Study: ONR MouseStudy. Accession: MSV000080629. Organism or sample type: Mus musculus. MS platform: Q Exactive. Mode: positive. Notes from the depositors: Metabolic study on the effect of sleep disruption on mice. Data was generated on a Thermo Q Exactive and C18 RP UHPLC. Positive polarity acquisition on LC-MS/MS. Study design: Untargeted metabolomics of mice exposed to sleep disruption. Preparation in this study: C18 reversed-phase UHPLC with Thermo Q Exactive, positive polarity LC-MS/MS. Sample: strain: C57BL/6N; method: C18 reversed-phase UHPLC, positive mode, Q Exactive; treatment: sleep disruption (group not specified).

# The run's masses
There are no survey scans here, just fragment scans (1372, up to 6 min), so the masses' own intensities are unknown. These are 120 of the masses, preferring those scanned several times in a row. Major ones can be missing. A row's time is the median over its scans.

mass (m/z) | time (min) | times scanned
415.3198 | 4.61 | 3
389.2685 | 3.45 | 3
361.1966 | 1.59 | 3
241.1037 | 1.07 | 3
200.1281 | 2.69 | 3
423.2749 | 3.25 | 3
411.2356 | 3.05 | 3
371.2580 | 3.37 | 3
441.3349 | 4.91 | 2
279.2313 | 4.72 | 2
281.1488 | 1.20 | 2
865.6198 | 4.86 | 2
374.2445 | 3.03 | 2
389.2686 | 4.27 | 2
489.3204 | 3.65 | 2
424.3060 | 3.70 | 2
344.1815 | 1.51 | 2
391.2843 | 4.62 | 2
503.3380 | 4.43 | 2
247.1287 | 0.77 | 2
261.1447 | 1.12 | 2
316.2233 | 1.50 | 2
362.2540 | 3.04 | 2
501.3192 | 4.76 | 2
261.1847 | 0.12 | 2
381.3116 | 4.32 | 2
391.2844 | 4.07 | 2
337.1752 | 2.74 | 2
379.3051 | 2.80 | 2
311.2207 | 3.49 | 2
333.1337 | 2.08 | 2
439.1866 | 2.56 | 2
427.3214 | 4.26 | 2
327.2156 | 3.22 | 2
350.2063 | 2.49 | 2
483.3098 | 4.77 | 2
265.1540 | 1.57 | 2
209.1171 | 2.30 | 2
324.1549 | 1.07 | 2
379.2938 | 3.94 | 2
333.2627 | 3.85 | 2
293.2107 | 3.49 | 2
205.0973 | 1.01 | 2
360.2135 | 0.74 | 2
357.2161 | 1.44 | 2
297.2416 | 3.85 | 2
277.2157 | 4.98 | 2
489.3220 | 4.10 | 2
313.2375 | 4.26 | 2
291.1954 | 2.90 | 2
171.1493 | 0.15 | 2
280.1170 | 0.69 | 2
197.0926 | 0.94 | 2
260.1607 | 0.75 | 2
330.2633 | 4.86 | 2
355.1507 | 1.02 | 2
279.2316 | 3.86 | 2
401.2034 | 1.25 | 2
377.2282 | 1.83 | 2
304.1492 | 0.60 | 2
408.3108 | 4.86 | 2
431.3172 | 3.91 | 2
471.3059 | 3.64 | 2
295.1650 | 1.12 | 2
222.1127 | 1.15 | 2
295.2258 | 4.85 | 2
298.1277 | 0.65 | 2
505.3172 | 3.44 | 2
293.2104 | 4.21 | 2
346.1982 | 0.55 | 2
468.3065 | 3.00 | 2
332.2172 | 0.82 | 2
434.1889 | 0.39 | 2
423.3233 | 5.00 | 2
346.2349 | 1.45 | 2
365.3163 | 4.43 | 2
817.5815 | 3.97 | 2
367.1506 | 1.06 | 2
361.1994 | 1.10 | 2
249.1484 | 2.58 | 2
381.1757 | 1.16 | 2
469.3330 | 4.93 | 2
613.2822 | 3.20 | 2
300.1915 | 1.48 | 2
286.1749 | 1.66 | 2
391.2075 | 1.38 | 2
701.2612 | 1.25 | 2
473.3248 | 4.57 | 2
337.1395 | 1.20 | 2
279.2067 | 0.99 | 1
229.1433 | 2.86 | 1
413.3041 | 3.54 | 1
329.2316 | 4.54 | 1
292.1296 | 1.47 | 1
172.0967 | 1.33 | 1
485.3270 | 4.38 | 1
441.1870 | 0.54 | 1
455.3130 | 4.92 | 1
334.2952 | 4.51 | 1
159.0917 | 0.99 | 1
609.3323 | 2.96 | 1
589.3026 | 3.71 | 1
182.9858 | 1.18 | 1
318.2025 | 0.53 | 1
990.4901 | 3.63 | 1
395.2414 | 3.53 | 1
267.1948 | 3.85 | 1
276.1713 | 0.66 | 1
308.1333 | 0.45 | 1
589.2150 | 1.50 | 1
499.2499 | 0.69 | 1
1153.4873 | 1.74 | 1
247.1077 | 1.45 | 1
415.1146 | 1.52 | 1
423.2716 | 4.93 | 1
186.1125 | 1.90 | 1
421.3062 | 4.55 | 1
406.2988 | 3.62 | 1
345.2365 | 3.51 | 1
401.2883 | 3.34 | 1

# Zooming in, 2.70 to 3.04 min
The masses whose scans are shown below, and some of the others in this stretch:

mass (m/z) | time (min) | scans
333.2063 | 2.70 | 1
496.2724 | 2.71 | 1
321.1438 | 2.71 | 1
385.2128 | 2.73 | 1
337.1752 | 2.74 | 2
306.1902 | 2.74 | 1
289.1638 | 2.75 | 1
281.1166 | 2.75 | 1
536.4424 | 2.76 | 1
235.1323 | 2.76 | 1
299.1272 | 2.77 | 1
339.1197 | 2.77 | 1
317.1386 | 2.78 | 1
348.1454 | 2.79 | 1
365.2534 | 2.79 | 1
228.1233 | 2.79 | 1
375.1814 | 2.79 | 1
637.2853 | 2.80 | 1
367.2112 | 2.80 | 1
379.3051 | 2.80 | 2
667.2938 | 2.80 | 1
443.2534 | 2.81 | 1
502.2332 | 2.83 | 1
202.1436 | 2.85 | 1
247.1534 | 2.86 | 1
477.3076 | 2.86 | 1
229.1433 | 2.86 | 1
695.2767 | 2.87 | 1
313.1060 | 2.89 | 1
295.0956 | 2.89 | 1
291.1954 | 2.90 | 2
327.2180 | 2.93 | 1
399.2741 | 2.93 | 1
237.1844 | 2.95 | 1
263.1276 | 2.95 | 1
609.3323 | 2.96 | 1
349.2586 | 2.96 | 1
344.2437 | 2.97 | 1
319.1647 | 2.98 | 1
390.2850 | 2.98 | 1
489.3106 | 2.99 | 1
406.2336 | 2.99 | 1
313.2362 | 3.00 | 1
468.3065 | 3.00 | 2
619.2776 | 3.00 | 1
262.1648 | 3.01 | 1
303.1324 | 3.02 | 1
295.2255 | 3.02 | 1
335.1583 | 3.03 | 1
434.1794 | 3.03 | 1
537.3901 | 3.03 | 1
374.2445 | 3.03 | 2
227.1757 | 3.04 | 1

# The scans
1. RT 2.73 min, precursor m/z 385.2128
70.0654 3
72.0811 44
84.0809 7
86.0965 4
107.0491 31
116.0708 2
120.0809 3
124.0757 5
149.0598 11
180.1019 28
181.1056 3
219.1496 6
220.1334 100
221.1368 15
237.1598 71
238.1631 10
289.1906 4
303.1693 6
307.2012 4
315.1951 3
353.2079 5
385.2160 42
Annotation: Composition C22H29N2O4+; not identified further. (p = 0.98).
Assigned peaks: 72.0811: C4H10N+; 84.0809: C5H10N+; 86.0965: C5H12N+; 107.0491: C7H7O+; 124.0757: C7H10NO+; 149.0598: C9H9O2+; 180.1019: C10H14NO2+; 219.1496: C13H19N2O+ (loss of C9H10O3); 220.1334: C13H18NO2+ (loss of C9H11NO2); 237.1598: C13H21N2O2+ (loss of C9H8O2); 303.1693: C17H23N2O3+ (loss of C5H6O); 385.2160: C22H29N2O4+ (precursor)

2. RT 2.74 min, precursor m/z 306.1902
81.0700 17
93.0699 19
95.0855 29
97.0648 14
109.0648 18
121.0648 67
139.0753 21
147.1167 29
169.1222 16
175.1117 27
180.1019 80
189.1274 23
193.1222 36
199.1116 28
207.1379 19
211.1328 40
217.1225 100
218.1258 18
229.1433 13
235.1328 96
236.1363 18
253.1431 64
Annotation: Likely formula C14H24O6 ([M+NH4]+, ion C14H28NO6+). (p = 0.99).
Assigned peaks: 81.0700: C6H9+; 93.0699: C7H9+; 95.0855: C7H11+; 97.0648: C6H9O+; 109.0648: C7H9O+; 121.0648: C8H9O+; 139.0753: C8H11O2+; 147.1167: C11H15+; 169.1222: C10H17O2+ (loss of C4H11NO4); 175.1117: C12H15O+; 189.1274: C13H17O+; 193.1222: C12H17O2+; 207.1379: C13H19O2+; 211.1328: C12H19O3+; 217.1225: C14H17O2+; 229.1433: C12H21O4+ (loss of C2H7NO2); 235.1328: C14H19O3+; 253.1431: C14H21O4+ (loss of 2 H2O + NH3)
Chance of each structure for C14H24O6 [M+NH4]+: 3,10-dihydroxy-4,9-dimethyldodec-6-enedioic acid, CC(CC=CCC(C)C(O)CC(=O)O)C(O)CC(=O)O (29%); other (71%)

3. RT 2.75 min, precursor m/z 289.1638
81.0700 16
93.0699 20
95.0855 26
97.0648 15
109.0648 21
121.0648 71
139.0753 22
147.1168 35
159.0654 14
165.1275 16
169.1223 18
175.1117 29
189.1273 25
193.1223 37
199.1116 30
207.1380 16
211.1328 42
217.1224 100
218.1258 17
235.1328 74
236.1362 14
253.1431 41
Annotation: Elutes with scan 2, and together they fit one molecule, C14H24O6, as [M+NH4]+ there and [M+H]+ here. That would make the ion C14H25O6+.
Assigned peaks: 81.0700: C6H9+; 93.0699: C7H9+ (loss of C7H16O6); 95.0855: C7H11+ (loss of C7H14O6); 97.0648: C6H9O+ (loss of C8H16O5); 109.0648: C7H9O+ (loss of C7H16O5); 121.0648: C8H9O+; 139.0753: C8H11O2+ (loss of C6H14O4); 147.1168: C11H15+; 159.0654: C7H11O4+ (loss of C7H14O2); 165.1275: C11H17O+ (loss of C3H8O5); 169.1223: C10H17O2+ (loss of C4H8O4); 175.1117: C12H15O+; 189.1273: C13H17O+; 193.1223: C12H17O2+; 199.1116: C14H15O+; 207.1380: C13H19O2+; 211.1328: C12H19O3+ (loss of C2H6O3); 217.1224: C14H17O2+; 235.1328: C14H19O3+ (loss of 3 H2O); 253.1431: C14H21O4+ (loss of 2 H2O)
Chance of each structure for C14H24O6 [M+H]+: 3,10-dihydroxy-4,9-dimethyldodec-6-enedioic acid, CC(CC=CCC(C)C(O)CC(=O)O)C(O)CC(=O)O (30%); other (70%)

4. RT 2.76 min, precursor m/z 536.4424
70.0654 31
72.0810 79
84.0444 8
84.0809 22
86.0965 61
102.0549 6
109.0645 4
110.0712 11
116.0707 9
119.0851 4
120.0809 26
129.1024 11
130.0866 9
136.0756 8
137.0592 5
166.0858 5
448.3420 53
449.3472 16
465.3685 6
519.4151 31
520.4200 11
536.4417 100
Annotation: Ion formula probably C31H58N3O4+. (p = 0.70).
Assigned peaks: 70.0654: C4H8N+; 72.0810: C4H10N+; 84.0444: C4H6NO+; 84.0809: C5H10N+; 86.0965: C5H12N+; 102.0549: C4H8NO2+; 109.0645: C7H9O+; 110.0712: C5H8N3+; 116.0707: C5H10NO2+; 119.0851: C9H11+; 120.0809: C8H10N+; 129.1024: C6H13N2O+; 130.0866: C6H12NO2+; 136.0756: C8H10NO+; 137.0592: C8H9O2+; 166.0858: C9H12NO2+; 448.3420: C27H46NO4+ (loss of C4H12N2); 465.3685: C27H49N2O4+ (loss of C4H9N); 519.4151: C31H55N2O4+ (loss of NH3); 536.4417: C31H58N3O4+ (precursor)

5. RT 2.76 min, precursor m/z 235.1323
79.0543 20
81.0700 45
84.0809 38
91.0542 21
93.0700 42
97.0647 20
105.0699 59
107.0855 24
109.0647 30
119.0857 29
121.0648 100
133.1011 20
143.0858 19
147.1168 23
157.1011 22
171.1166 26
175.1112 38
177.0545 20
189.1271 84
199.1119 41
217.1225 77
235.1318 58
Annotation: Neutral losses: H2O to 217.1225, 2 H2O to 199.1119, CH2O2 to 189.1271, C2H4O2 to 175.1112. Fragments with one fitting formula: 171.1166 C13H15+, 157.1011 C12H13+, 147.1168 C11H15+, 143.0858 C11H11+, 133.1011 C10H13+, 119.0857 C9H11+, 107.0855 C8H11+, 105.0699 C8H9+, 93.0700 C7H9+, 91.0542 C7H7+, 84.0809 C5H10N+, 81.0700 C6H9+, 79.0543 C6H7+. Possible markers: 91.0542 (benzyl or tropylium), 84.0809 (lysine or pipecolate immonium). No formula scored well. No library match.

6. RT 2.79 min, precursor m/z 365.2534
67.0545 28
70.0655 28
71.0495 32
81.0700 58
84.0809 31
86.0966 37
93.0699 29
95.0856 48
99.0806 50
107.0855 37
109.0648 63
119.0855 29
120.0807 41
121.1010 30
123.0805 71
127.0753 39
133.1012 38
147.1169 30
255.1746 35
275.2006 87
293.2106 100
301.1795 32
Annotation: Fragments with one fitting formula: 147.1169 C11H15+, 133.1012 C10H13+, 120.0807 C8H10N+, 119.0855 C9H11+, 107.0855 C8H11+, 95.0856 C7H11+, 93.0699 C7H9+, 86.0966 C5H12N+, 84.0809 C5H10N+, 81.0700 C6H9+, 70.0655 C4H8N+, 67.0545 C5H7+. Possible markers: 120.0807 (phenylalanine immonium), 86.0966 (leucine or isoleucine immonium), 84.0809 (lysine or pipecolate immonium). Formula candidates: C19H33N4O3+, score 0.18. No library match.

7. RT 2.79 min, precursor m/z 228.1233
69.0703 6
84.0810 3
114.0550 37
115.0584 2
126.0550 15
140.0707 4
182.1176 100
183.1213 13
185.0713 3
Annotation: Likely formula C11H17NO4 ([M+H]+, ion C11H18NO4+). (p = 0.99). Likely class: Carboxylic acids and derivatives.
Assigned peaks: 69.0703: C5H9+ (loss of C6H9NO4); 114.0550: C5H8NO2+ (loss of C6H10O2); 126.0550: C6H8NO2+ (loss of C5H10O2); 182.1176: C10H16NO2+ (loss of CH2O2)
Chance of each structure for C11H17NO4 [M+H]+: 2-(2,6-dioxopiperidin-1-yl)-4-methylpentanoic acid, CC(C)CC(C(=O)O)N1C(=O)CCCC1=O (15%); 2-(2,6-dioxopiperidin-1-yl)-3-methylpentanoic acid, CCC(C)C(C(=O)O)N1C(=O)CCCC1=O (14%); 2-(2,6-dioxopiperidin-1-yl)hexanoic acid, CCCCC(C(=O)O)N1C(=O)CCCC1=O (8%); other (63%)

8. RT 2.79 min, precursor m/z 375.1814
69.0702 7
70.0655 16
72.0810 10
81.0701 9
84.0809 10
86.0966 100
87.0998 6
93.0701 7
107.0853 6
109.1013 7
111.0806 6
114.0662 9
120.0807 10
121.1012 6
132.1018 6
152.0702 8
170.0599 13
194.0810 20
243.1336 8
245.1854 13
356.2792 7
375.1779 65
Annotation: Fragments with one fitting formula: 120.0807 C8H10N+, 109.1013 C8H13+, 107.0853 C8H11+, 93.0701 C7H9+, 86.0966 C5H12N+, 84.0809 C5H10N+, 81.0701 C6H9+, 72.0810 C4H10N+, 70.0655 C4H8N+, 69.0702 C5H9+. Possible markers: 86.0966 (leucine or isoleucine immonium), 70.0655 (proline immonium). No formula scored well. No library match.

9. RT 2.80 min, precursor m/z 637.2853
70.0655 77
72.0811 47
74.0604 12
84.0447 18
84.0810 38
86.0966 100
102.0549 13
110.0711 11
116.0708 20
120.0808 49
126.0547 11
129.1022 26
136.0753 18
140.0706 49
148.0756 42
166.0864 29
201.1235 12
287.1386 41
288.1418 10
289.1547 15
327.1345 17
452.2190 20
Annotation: Likely formula C33H40N4O9 ([M+H]+, ion C33H41N4O9+). (p = 0.91).
Assigned peaks: 70.0655: C4H8N+; 72.0811: C4H10N+; 74.0604: C3H8NO+; 84.0447: C4H6NO+; 84.0810: C5H10N+; 86.0966: C5H12N+; 102.0549: C4H8NO2+; 110.0711: C5H8N3+; 116.0708: C5H10NO2+; 120.0808: C8H10N+; 126.0547: C6H8NO2+; 129.1022: C6H13N2O+; 136.0753: C8H10NO+; 140.0706: C7H10NO2+; 148.0756: C9H10NO+; 166.0864: C9H12NO2+; 201.1235: C9H17N2O3+; 287.1386: C16H19N2O3+; 289.1547: C16H21N2O3+; 327.1345: C18H19N2O4+

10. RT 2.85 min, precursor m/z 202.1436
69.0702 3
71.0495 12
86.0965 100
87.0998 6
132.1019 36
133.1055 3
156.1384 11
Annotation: Likely formula C10H19NO3 ([M+H]+, ion C10H20NO3+). (p = 1.00).
Assigned peaks: 71.0495: C4H7O+ (loss of C6H13NO2); 86.0965: C5H12N+ (loss of C5H8O3); 132.1019: C6H14NO2+ (loss of C4H6O); 156.1384: C9H18NO+ (loss of CH2O2)

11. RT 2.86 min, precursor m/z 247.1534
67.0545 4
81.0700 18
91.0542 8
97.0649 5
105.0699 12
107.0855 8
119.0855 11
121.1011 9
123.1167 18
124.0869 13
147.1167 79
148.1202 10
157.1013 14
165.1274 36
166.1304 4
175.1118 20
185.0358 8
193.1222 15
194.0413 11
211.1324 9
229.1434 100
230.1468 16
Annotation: Likely formula C12H22O5 ([M+H]+, ion C12H23O5+). (p = 0.98).
Assigned peaks: 67.0545: C5H7+ (loss of C7H16O5); 81.0700: C6H9+ (loss of C6H14O5); 91.0542: C7H7+; 97.0649: C6H9O+ (loss of C6H14O4); 105.0699: C8H9+; 107.0855: C8H11+; 119.0855: C9H11+; 123.1167: C9H15+ (loss of C3H8O5); 147.1167: C11H15+; 157.1013: C12H13+; 165.1274: C11H17O+; 175.1118: C12H15O+; 193.1222: C12H17O2+ (loss of 3 H2O); 211.1324: C12H19O3+ (loss of 2 H2O); 229.1434: C12H21O4+ (loss of H2O)

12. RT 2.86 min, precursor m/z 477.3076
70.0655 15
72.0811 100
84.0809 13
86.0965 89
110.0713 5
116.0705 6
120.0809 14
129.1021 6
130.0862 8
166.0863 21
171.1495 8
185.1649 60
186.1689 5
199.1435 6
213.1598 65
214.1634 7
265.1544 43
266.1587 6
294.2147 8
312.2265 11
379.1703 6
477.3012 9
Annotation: Likely formula C25H40N4O5 ([M+H]+, ion C25H41N4O5+). (p = 0.98).
Assigned peaks: 70.0655: C4H8N+; 72.0811: C4H10N+; 84.0809: C5H10N+; 86.0965: C5H12N+; 110.0713: C5H8N3+; 116.0705: C5H10NO2+; 120.0809: C8H10N+; 129.1021: C6H13N2O+; 130.0862: C6H12NO2+; 166.0863: C9H12NO2+; 171.1495: C9H19N2O+; 185.1649: C10H21N2O+; 199.1435: C10H19N2O2+; 213.1598: C11H21N2O2+; 265.1544: C14H21N2O3+; 312.2265: C16H30N3O3+ (loss of C9H11NO2)
Chance of each structure for C25H40N4O5 [M+H]+: CCC(C)C(N)C(=O)NC(C(=O)NC(C(=O)NC(Cc1ccccc1)C(=O)O)C(C)C)C(C)C (in silico) (19%); CC(C)CC(N)C(=O)NC(C(=O)NC(C(=O)NC(Cc1ccccc1)C(=O)O)C(C)C)C(C)C (in silico) (3%); other (78%)

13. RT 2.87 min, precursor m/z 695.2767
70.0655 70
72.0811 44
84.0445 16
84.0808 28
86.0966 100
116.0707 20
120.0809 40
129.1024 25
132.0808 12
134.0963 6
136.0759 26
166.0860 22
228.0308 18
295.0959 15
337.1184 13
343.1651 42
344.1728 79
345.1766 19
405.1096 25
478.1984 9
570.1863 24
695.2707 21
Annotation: Fragments with one fitting formula: 134.0963 C9H12N+, 132.0808 C9H10N+, 120.0809 C8H10N+, 116.0707 C5H10NO2+, 86.0966 C5H12N+, 84.0808 C5H10N+, 84.0445 C4H6NO+, 72.0811 C4H10N+, 70.0655 C4H8N+. Possible markers: 120.0809 (phenylalanine immonium), 86.0966 (leucine or isoleucine immonium), 84.0808 (lysine or pipecolate immonium). No formula scored well. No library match.

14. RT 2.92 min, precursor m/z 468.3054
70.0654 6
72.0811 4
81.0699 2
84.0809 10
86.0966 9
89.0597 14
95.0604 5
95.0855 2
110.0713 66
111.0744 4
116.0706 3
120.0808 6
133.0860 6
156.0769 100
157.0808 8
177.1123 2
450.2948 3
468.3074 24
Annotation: Ion formula probably C24H42N3O6+. (p = 0.88). Likely class: Carboxylic acids and derivatives. A better scan would help confirm this.
Assigned peaks: 70.0654: C4H8N+; 84.0809: C5H10N+; 86.0966: C5H12N+; 95.0604: C5H7N2+; 110.0713: C5H8N3+; 120.0808: C8H10N+; 156.0769: C6H10N3O2+; 468.3074: C24H42N3O6+ (precursor)

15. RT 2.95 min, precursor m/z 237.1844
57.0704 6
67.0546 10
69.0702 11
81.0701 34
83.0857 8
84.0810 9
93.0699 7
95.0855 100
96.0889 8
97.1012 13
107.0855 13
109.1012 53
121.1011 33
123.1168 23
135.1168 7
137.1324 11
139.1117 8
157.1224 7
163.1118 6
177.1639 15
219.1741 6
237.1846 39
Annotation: Composition C15H25O2+; not identified further. (p = 1.00).
Assigned peaks: 57.0704: C4H9+ (loss of C11H16O2); 67.0546: C5H7+ (loss of C10H18O2); 69.0702: C5H9+ (loss of C10H16O2); 81.0701: C6H9+ (loss of C9H16O2); 83.0857: C6H11+ (loss of C9H14O2); 93.0699: C7H9+ (loss of C8H16O2); 95.0855: C7H11+ (loss of C8H14O2); 97.1012: C7H13+ (loss of C8H12O2); 107.0855: C8H11+ (loss of C7H14O2); 109.1012: C8H13+ (loss of C7H12O2); 123.1168: C9H15+ (loss of C6H10O2); 135.1168: C10H15+ (loss of C5H10O2); 137.1324: C10H17+ (loss of C5H8O2); 139.1117: C9H15O+ (loss of C6H10O); 157.1224: C9H17O2+ (loss of C6H8); 163.1118: C11H15O+ (loss of C4H10O); 177.1639: C13H21+ (loss of C2H4O2); 219.1741: C15H23O+ (loss of H2O); 237.1846: C15H25O2+ (precursor)

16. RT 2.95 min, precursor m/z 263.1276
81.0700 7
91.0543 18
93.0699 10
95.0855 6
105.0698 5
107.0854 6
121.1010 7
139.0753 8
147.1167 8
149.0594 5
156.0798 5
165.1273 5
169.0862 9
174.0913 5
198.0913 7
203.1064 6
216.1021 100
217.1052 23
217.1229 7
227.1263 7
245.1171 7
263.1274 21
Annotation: Composition C15H19O4+; not identified further. Much of the strong signal is not assigned to this ion.

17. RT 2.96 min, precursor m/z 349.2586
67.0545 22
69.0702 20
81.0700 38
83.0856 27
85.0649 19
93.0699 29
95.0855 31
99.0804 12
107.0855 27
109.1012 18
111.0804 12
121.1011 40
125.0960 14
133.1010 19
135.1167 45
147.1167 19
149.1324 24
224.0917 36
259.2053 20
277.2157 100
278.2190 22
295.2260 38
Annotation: Likely formula C18H36O6 ([M+H]+, ion C18H37O6+). (p = 0.98). Likely class: Fatty Acyls.
Assigned peaks: 67.0545: C5H7+; 69.0702: C5H9+; 81.0700: C6H9+; 83.0856: C6H11+; 85.0649: C5H9O+; 93.0699: C7H9+; 95.0855: C7H11+; 99.0804: C6H11O+; 107.0855: C8H11+; 109.1012: C8H13+; 111.0804: C7H11O+; 125.0960: C8H13O+; 133.1010: C10H13+; 135.1167: C10H15+; 147.1167: C11H15+; 149.1324: C11H17+; 259.2053: C18H27O+; 277.2157: C18H29O2+; 295.2260: C18H31O3+ (loss of 3 H2O)
Chance of each structure for C18H36O6 [M+H]+: 9,10,12,13-Tetrahydroxyoctadecanoic acid, CCCCCC(O)C(O)CC(O)C(O)CCCCCCCC(=O)O (19%); O=C(O)CCCCCCCC(O)CCC(O)C(O)CCCCCO (in silico) (5%); other (76%)

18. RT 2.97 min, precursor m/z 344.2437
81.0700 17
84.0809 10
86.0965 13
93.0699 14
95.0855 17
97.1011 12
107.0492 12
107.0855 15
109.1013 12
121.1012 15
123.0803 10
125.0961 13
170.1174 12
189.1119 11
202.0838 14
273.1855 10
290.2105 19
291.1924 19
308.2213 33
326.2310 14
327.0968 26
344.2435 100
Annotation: Composition C18H34NO5+; not identified further. (p = 0.92).
Assigned peaks: 81.0700: C6H9+; 84.0809: C5H10N+; 86.0965: C5H12N+; 93.0699: C7H9+; 95.0855: C7H11+; 97.1011: C7H13+; 107.0492: C7H7O+; 107.0855: C8H11+; 109.1013: C8H13+; 123.0803: C8H11O+; 125.0961: C8H13O+; 170.1174: C9H16NO2+ (loss of C9H18O3); 189.1119: C9H17O4+ (loss of C9H17NO); 273.1855: C18H25O2+; 290.2105: C18H28NO2+ (loss of 3 H2O); 308.2213: C18H30NO3+ (loss of 2 H2O); 326.2310: C18H32NO4+ (loss of H2O); 344.2435: C18H34NO5+ (precursor)

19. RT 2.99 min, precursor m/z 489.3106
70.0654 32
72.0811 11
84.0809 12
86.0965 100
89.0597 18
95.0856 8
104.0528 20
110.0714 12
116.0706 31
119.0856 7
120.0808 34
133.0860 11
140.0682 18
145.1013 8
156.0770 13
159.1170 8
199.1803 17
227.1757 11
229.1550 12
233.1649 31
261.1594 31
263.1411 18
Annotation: Likely formula C26H40N4O5 ([M+H]+, ion C26H41N4O5+). (p = 0.90).
Assigned peaks: 70.0654: C4H8N+; 72.0811: C4H10N+; 84.0809: C5H10N+; 86.0965: C5H12N+; 95.0856: C7H11+; 110.0714: C5H8N3+; 116.0706: C5H10NO2+; 119.0856: C9H11+; 120.0808: C8H10N+; 140.0682: C5H8N4O+•; 145.1013: C11H13+; 156.0770: C6H10N3O2+; 159.1170: C12H15+; 199.1803: C11H23N2O+; 227.1757: C12H23N2O2+; 229.1550: C11H21N2O3+; 233.1649: C14H21N2O+; 261.1594: C15H21N2O2+

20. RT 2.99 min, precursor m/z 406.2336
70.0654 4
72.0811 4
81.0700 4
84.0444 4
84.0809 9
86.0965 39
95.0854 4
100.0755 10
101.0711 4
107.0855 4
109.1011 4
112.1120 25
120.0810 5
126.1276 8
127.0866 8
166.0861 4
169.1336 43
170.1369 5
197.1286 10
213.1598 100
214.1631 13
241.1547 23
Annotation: Likely formula C21H31N3O5 ([M+H]+, ion C21H32N3O5+). (p = 0.95).
Assigned peaks: 70.0654: C4H8N+; 84.0809: C5H10N+; 86.0965: C5H12N+; 95.0854: C7H11+; 100.0755: C5H10NO+; 109.1011: C8H13+; 112.1120: C7H14N+; 120.0810: C8H10N+; 126.1276: C8H16N+; 127.0866: C6H11N2O+; 169.1336: C9H17N2O+; 197.1286: C10H17N2O2+; 213.1598: C11H21N2O2+ (loss of C10H11NO3); 241.1547: C12H21N2O3+ (loss of C9H11NO2)

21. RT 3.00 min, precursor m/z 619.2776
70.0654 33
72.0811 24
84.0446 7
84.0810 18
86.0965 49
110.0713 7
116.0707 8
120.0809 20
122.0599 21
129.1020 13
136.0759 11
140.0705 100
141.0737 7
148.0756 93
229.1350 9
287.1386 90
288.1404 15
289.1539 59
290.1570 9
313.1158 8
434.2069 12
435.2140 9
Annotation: Likely formula C33H38N4O8 ([M+H]+, ion C33H39N4O8+). (p = 0.91). Likely class: Tetrapyrroles and derivatives.
Assigned peaks: 70.0654: C4H8N+; 72.0811: C4H10N+; 84.0446: C4H6NO+; 84.0810: C5H10N+; 86.0965: C5H12N+; 110.0713: C5H8N3+; 116.0707: C5H10NO2+; 120.0809: C8H10N+; 122.0599: C7H8NO+; 129.1020: C6H13N2O+; 136.0759: C8H10NO+; 140.0705: C7H10NO2+; 148.0756: C9H10NO+; 229.1350: C14H17N2O+; 287.1386: C16H19N2O3+; 289.1539: C16H21N2O3+; 434.2069: C25H28N3O4+ (loss of C8H11NO4)
Chance of each structure for C33H38N4O8 [M+H]+: C=CC1=C(C)C(Cc2[nH]c(C3c4[nH]c(CC5NC(=O)C(C)=C5CCO)c(C)c4C(=O)C3C(=O)O)c(CCC(=O)O)c2C)NC1=O (in silico) (19%); other (81%)

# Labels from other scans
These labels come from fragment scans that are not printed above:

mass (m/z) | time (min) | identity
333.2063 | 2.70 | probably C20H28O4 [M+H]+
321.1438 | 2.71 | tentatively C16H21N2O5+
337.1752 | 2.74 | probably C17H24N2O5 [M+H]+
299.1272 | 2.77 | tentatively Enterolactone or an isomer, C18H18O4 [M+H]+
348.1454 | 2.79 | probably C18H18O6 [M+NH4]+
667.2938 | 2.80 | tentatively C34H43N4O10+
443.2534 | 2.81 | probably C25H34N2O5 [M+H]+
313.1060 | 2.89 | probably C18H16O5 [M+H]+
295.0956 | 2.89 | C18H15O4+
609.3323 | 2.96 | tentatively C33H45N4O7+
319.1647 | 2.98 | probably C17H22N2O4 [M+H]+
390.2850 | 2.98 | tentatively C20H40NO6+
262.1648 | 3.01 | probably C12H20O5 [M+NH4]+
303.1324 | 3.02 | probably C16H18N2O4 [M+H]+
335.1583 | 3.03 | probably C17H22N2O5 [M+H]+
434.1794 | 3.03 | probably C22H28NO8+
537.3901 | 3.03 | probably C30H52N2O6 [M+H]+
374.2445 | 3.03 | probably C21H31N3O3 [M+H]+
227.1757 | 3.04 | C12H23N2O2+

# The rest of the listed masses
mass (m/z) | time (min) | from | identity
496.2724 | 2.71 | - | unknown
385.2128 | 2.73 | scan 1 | C22H29N2O4+
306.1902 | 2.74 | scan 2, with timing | probably [M+NH4]+ of the molecule that gives 289.1638 (C14H24O6)
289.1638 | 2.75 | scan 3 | probably C14H24O6 [M+H]+
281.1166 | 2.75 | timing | probably [M+H-H2O]+ of the molecule that gives 299.1272 (tentatively Enterolactone or an isomer)
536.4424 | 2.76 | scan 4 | tentatively C31H58N3O4+
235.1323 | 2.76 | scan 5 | unknown
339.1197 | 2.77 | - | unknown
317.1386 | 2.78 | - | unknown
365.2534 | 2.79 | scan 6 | unknown
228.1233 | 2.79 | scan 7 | probably C11H17NO4 [M+H]+
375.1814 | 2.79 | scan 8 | unknown
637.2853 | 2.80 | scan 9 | probably C33H40N4O9 [M+H]+
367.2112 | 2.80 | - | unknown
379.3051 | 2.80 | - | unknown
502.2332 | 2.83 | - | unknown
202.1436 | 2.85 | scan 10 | probably C10H19NO3 [M+H]+
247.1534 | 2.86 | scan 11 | probably C12H22O5 [M+H]+
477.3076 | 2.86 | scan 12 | probably C25H40N4O5 [M+H]+
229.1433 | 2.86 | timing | probably [M+H-H2O]+ of the molecule that gives 247.1534 (C12H22O5)
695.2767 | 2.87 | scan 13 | unknown
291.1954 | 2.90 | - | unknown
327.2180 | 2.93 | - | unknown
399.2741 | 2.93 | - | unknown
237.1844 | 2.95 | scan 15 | C15H25O2+
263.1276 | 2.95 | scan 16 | probably C15H19O4+ (the spectrum may be mixed)
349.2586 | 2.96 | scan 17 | probably C18H36O6 [M+H]+
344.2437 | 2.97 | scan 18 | C18H34NO5+
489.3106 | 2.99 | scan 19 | probably C26H40N4O5 [M+H]+
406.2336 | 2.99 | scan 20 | probably C21H31N3O5 [M+H]+
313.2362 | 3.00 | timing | probably [M+H-2H2O]+ of the molecule that gives 349.2586 (C18H36O6)
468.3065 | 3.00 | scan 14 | tentatively C24H42N3O6+
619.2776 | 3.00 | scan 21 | probably C33H38N4O8 [M+H]+
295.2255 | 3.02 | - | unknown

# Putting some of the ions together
- At 2.75 min, 2 masses probably come from one molecule, C14H24O6: 289.1638 [M+H]+ and 306.1902 [M+NH4]+.
- At 2.77 min, 2 masses probably come from one molecule, tentatively Enterolactone or an isomer (C18H18O4): 299.1272 [M+H]+ and 281.1166 [M+H-H2O]+.
- At 2.86 min, 2 masses probably come from one molecule, C12H22O5: 247.1534 [M+H]+ and 229.1433 [M+H-H2O]+.
- At 2.96 min, 2 masses probably come from one molecule, C18H36O6: 349.2586 [M+H]+ and 313.2362 [M+H-2H2O]+.